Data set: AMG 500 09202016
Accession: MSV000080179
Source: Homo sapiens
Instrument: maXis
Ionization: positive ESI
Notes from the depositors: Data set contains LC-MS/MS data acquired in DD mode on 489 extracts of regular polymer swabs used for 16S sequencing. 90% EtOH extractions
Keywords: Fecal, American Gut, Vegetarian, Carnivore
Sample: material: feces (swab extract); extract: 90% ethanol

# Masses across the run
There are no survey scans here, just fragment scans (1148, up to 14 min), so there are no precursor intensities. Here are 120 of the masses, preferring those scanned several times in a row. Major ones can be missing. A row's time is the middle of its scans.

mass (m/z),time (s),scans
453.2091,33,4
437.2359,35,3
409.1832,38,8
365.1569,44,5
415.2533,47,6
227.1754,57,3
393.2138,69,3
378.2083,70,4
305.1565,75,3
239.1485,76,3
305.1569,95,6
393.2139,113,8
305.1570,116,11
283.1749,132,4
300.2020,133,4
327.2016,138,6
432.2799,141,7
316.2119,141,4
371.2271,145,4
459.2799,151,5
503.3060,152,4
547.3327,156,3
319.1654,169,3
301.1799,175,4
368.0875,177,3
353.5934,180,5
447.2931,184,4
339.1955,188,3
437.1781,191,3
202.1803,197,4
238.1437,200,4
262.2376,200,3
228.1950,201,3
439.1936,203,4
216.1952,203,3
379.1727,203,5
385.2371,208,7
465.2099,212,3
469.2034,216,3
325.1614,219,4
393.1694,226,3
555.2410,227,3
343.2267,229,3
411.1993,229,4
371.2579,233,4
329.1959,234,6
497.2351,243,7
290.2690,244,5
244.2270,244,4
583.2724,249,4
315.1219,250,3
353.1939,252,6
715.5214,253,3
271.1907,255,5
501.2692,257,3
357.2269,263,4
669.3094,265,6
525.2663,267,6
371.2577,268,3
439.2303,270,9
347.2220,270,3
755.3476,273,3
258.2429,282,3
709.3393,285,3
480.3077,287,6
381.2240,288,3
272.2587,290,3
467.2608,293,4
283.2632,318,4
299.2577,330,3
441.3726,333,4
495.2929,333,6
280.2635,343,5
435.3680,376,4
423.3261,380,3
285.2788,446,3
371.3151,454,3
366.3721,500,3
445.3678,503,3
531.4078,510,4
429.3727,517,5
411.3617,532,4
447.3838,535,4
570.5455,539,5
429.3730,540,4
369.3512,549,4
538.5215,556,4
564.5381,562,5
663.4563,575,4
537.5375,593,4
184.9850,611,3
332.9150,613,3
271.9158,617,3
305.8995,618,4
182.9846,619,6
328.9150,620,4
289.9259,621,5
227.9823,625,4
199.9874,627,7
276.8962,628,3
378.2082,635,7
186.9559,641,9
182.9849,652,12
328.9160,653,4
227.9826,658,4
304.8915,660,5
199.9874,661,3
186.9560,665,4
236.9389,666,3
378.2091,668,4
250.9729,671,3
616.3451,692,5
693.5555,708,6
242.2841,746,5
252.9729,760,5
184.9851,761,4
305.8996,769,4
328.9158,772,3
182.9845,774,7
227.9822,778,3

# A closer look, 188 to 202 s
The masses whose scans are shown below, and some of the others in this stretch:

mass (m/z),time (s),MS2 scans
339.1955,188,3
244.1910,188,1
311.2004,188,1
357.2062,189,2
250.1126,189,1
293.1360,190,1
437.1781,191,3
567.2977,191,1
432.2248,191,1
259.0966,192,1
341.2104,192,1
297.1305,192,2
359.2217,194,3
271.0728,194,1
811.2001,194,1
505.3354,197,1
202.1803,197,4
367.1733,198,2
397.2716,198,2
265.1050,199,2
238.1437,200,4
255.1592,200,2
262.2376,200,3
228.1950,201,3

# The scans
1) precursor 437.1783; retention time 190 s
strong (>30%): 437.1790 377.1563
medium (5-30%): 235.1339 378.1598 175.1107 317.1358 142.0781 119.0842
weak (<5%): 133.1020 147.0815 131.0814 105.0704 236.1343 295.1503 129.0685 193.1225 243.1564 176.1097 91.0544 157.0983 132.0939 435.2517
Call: Likely formula C20H30O9 ([M+Na]+, ion C20H30NaO9+). Class: Carboxylic acids and derivatives.
Ranked candidates for C20H30O9 [M+Na]+:
- C=C(CCOC(C)=O)CC1CC(OC(C)=O)C(OC(C)=O)C(CCOC(C)=O)O1: 0.11
- CC(=O)OC(C)CC(CC(CC1CC2CC(CC(=O)O2)O1)OC(C)=O)OC(C)=O (in silico): 0.09
- CC(=O)OC(C)CC(CC(CC1CC(OC(C)=O)C=CO1)OC(C)=O)OC(C)=O (in silico): 0.05
- C=CC(CC(COC(C)=O)OC(C)=O)OC(C=C)CC(COC(C)=O)OC(C)=O: 0.04
- other: 0.71
Fragment ions:
- 437.1790 C20H30NaO9+ (precursor)
- 377.1563 C18H26NaO7+ (C2H4O2 lost)
- 295.1503 C14H24NaO5+
- 193.1225 C12H17O2+
- 175.1107 C12H15O+
- 129.0685 C10H9+
- 119.0842 C9H11+

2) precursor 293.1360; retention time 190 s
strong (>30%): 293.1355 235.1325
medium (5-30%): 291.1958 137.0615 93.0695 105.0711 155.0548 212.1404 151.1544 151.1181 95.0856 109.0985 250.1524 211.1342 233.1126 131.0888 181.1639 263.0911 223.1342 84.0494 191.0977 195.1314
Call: Tentative composition C14H22NaO5+.

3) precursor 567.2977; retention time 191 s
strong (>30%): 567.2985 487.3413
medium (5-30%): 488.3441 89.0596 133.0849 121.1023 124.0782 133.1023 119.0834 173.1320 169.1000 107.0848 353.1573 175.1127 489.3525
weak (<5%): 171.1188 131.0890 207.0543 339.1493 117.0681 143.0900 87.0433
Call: Losses from the precursor: SO3 to 487.3413. Small ions: 173.1320 C13H17+, 169.1000 C13H13+, 107.0848 C8H11+, 89.0596 C4H9O2+, 87.0433 C4H7O2+.

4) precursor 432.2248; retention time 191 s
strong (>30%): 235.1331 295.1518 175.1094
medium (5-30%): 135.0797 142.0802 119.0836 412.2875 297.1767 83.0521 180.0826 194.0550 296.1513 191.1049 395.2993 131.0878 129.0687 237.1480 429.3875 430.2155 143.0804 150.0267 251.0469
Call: Elutes with scan 1, and together they fit one molecule, C20H30O9, as [M+Na]+ there and [M+NH4]+ here. That would make the ion C20H34NO9+.
Fragment ions:
- 295.1518 C16H23O5+
- 237.1480 C14H21O3+
- 235.1331 C14H19O3+
- 191.1049 C12H15O2+
- 135.0797 C9H11O+
- 129.0687 C10H9+

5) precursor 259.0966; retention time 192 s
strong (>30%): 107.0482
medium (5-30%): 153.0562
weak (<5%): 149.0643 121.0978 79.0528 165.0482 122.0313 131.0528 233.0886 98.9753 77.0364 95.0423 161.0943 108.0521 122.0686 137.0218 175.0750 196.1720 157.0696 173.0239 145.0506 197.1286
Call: Likely formula C15H14O4 ([M+H]+, ion C15H15O4+). This scan alone may not settle the call.
Ranked candidates for C15H14O4 [M+H]+:
- Davidigenin, O=C(CCc1ccc(O)cc1)c1ccc(O)cc1O: 0.15
- other: 0.85
Fragment ions:
- 107.0482 C7H7O+

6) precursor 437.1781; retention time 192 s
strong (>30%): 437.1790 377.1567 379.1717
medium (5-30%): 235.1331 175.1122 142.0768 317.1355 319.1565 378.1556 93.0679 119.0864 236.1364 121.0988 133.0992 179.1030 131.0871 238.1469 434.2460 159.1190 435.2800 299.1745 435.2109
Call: Tentative composition C20H30NaO9+.
Fragment ions:
- 437.1790 C20H30NaO9+ (precursor)
- 235.1331 C14H19O3+
- 179.1030 C9H16NaO2+
- 142.0768 C11H10+•

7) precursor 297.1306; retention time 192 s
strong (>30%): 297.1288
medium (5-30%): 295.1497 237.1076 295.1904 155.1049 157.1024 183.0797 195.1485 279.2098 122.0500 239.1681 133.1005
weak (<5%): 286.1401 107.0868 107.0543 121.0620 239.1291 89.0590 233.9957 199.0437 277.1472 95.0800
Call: Tentative composition C13H22NaO6+.

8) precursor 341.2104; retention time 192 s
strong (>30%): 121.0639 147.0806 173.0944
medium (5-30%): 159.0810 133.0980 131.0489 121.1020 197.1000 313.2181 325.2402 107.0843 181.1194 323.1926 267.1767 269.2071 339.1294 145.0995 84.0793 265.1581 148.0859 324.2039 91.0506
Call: Small ions: 107.0843 C8H11+.

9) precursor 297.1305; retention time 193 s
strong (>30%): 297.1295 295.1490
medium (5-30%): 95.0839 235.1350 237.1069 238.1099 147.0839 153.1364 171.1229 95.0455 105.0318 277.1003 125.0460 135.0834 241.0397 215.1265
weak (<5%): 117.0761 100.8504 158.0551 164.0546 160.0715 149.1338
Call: Ion formula C13H22NaO6+; adduct and structure open. This scan alone may not settle the call.

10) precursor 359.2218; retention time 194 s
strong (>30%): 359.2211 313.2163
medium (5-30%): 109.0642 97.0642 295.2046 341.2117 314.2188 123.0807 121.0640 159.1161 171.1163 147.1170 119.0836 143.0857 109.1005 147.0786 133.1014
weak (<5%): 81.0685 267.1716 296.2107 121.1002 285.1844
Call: Likely formula C22H30O4 ([M+H]+, ion C22H31O4+). Class: Steroids and steroid derivatives.
Ranked candidates for C22H30O4 [M+H]+:
- CC(=O)C1(OC=O)CCC2C3CCC4=CC(=O)CCC4(C)C3CCC21C: 0.04
- CC1CC2C3CCC4=CC(=O)CCC4(C)C3CCC2(C)C1C(=O)C(=O)O: 0.04
- 3-hydroxy-9-oxo-9,10-seco-23,24-bisnor-1,3,5-cholatrienoate, Cc1ccc(O)cc1CCC1C(=O)CCC2(C)C(C(C)C(=O)O)CCC12: 0.03
- CC(C(=O)O)C1CCC2C3CCC4=CC(=O)CCC4(C)C3CC(=O)C12C (in silico): 0.03
- other: 0.86
Fragment ions:
- 359.2211 C22H31O4+ (precursor)
- 313.2163 C21H29O2+ (CH2O2 lost)
- 295.2046 C21H27O+ (CH2O2 + H2O lost)
- 285.1844 C19H25O2+ (C3H6O2 lost)
- 267.1716 C19H23O+ (C3H8O3 lost)
- 171.1163 C13H15+
- 159.1161 C12H15+
- 147.1170 C11H15+
- 143.0857 C11H11+
- 133.1014 C10H13+
- 123.0807 C8H11O+
- 121.1002 C9H13+
- 121.0640 C8H9O+
- 109.1005 C8H13+
- 109.0642 C7H9O+
- 97.0642 C6H9O+
- 81.0685 C6H9+

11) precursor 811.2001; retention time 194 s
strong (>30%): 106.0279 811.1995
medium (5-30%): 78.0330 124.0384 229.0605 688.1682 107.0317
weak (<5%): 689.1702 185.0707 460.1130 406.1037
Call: Likely inositol hexanicotinate, O=C(OC1C(OC(=O)c2cccnc2)C(OC(=O)c2cccnc2)C(OC(=O)c2cccnc2)C(OC(=O)c2cccnc2)C1OC(=O)c1cccnc1)c1cccnc1 (C42H30N6O12, [M+H]+). Class: Carboxylic acids and derivatives.
Ranked candidates for C42H30N6O12 [M+H]+:
- inositol hexanicotinate, O=C(OC1C(OC(=O)c2cccnc2)C(OC(=O)c2cccnc2)C(OC(=O)c2cccnc2)C(OC(=O)c2cccnc2)C1OC(=O)c1cccnc1)c1cccnc1: 0.81
- other: 0.19
Fragment ions:
- 811.1995 C42H31N6O12+ (precursor)
- 229.0605 C12H9N2O3+
- 124.0384 C6H6NO2+
- 106.0279 C6H4NO+
- 78.0330 C5H4N+

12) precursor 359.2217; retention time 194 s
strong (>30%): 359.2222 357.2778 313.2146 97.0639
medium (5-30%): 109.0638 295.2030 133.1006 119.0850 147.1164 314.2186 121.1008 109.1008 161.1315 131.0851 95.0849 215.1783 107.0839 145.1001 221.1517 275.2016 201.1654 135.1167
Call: Likely formula C22H30O4 ([M+H]+, ion C22H31O4+). Class: Steroids and steroid derivatives.
Ranked candidates for C22H30O4 [M+H]+:
- CC(=O)C1(OC=O)CCC2C3CCC4=CC(=O)CCC4(C)C3CCC21C: 0.15
- CC1CC2C3CCC4=CC(=O)CCC4(C)C3CCC2(C)C1C(=O)C(=O)O: 0.13
- CC1CC2C(CCC3(C)C(C(=O)C(=O)O)CCC23)C2(C)CCC(=O)C=C12: 0.05
- other: 0.67
Fragment ions:
- 359.2222 C22H31O4+ (precursor)
- 313.2146 C21H29O2+ (CH2O2 lost)
- 295.2030 C21H27O+ (CH2O2 + H2O lost)
- 221.1517 C14H21O2+
- 215.1783 C16H23+
- 161.1315 C12H17+
- 147.1164 C11H15+
- 145.1001 C11H13+
- 135.1167 C10H15+
- 133.1006 C10H13+
- 131.0851 C10H11+
- 121.1008 C9H13+
- 119.0850 C9H11+
- 109.1008 C8H13+
- 109.0638 C7H9O+
- 97.0639 C6H9O+
- 95.0849 C7H11+

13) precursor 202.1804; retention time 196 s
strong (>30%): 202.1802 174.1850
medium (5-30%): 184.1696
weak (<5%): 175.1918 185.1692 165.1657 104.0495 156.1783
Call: Ion formula C11H24NO2+; adduct and structure open.
Fragment ions:
- 202.1802 C11H24NO2+ (precursor)
- 184.1696 C11H22NO+ (H2O lost)
- 174.1850 C10H24NO+ (CO lost)

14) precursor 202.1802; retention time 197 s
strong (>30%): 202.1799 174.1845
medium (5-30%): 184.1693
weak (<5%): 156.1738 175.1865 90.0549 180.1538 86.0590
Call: Ion formula C11H24NO2+; adduct and structure open.
Fragment ions:
- 202.1799 C11H24NO2+ (precursor)
- 184.1693 C11H22NO+ (H2O lost)
- 174.1845 C10H24NO+ (CO lost)
- 156.1738 C10H22N+ (CH2O2 lost)
- 90.0549 C3H8NO2+

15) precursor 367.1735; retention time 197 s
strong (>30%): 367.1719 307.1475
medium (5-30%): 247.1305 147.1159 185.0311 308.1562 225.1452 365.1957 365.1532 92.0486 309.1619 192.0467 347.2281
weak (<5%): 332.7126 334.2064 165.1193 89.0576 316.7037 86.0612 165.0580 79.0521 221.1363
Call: Tentative composition C17H28NaO7+. This scan alone may not settle the call.

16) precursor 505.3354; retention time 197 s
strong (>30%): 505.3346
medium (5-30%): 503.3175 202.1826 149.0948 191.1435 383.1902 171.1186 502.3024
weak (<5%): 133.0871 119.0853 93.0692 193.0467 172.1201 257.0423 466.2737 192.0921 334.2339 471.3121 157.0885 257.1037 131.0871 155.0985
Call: Small ions: 119.0853 C9H11+, 93.0692 C7H9+.

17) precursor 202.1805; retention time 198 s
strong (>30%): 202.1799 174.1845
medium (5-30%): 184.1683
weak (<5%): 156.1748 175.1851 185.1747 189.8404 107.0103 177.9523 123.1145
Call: Likely formula C11H23NO2 ([M+H]+, ion C11H24NO2+).
Ranked candidates for C11H23NO2 [M+H]+:
- CCCCCCCCN(C=O)CCO (in silico): 0.18
- other: 0.82
Fragment ions:
- 202.1799 C11H24NO2+ (precursor)
- 184.1683 C11H22NO+ (H2O lost)
- 174.1845 C10H24NO+ (CO lost)
- 156.1748 C10H22N+ (CH2O2 lost)

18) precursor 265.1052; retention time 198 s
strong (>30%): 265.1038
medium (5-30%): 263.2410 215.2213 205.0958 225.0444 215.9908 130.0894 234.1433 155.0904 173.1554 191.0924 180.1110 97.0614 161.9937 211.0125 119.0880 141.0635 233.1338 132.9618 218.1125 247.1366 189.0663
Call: Tentative composition C14H17O5+. The call may need more than this one scan.

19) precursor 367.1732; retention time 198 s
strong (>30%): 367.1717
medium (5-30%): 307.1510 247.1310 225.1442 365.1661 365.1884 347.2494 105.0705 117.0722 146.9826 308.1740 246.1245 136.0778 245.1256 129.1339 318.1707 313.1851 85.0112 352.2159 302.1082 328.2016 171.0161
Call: Tentative composition C17H28NaO7+. This scan alone may not settle the call.

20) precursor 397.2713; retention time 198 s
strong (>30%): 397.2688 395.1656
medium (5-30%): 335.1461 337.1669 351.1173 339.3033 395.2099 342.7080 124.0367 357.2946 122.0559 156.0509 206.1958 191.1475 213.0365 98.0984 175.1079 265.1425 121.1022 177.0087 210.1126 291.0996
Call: Tentative composition C24H38NaO3+. This ion alone may not settle the call.

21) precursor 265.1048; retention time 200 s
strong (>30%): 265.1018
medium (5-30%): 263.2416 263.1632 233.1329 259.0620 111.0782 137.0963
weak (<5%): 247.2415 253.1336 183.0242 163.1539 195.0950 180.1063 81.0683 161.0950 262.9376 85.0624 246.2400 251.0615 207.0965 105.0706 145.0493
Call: Small ions: 137.0963 C9H13O+.

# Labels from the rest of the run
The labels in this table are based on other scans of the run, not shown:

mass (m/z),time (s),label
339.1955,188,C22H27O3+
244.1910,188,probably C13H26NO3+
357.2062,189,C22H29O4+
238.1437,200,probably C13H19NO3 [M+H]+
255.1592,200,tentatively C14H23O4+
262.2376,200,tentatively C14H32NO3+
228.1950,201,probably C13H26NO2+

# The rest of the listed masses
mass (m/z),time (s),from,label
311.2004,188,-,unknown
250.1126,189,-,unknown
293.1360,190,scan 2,tentatively C14H22NaO5+
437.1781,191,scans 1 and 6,probably C20H30O9 [M+Na]+
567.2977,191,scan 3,unknown
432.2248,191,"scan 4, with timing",probably [M+NH4]+ of the molecule that gives 437.1781 (C20H30O9)
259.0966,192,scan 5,probably C15H14O4 [M+H]+
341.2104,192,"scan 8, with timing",probably [M+H-H2O]+ of the molecule that gives 359.2217 (C22H30O4)
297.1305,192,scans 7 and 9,tentatively C13H22NaO6+
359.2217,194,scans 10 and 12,probably C22H30O4 [M+H]+
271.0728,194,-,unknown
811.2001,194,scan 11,"likely inositol hexanicotinate, C42H30N6O12 [M+H]+"
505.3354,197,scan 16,unknown
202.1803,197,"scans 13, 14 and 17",probably C11H23NO2 [M+H]+
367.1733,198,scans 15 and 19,tentatively C17H28NaO7+
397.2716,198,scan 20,tentatively C24H38NaO3+
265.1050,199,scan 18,tentatively C14H17O5+

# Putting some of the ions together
- At 191 s, 2 masses probably come from one molecule, C20H30O9: 437.1781 [M+Na]+ and 432.2248 [M+NH4]+.
- At 194 s, 2 masses probably come from one molecule, C22H30O4: 359.2217 [M+H]+ and 341.2104 [M+H-H2O]+.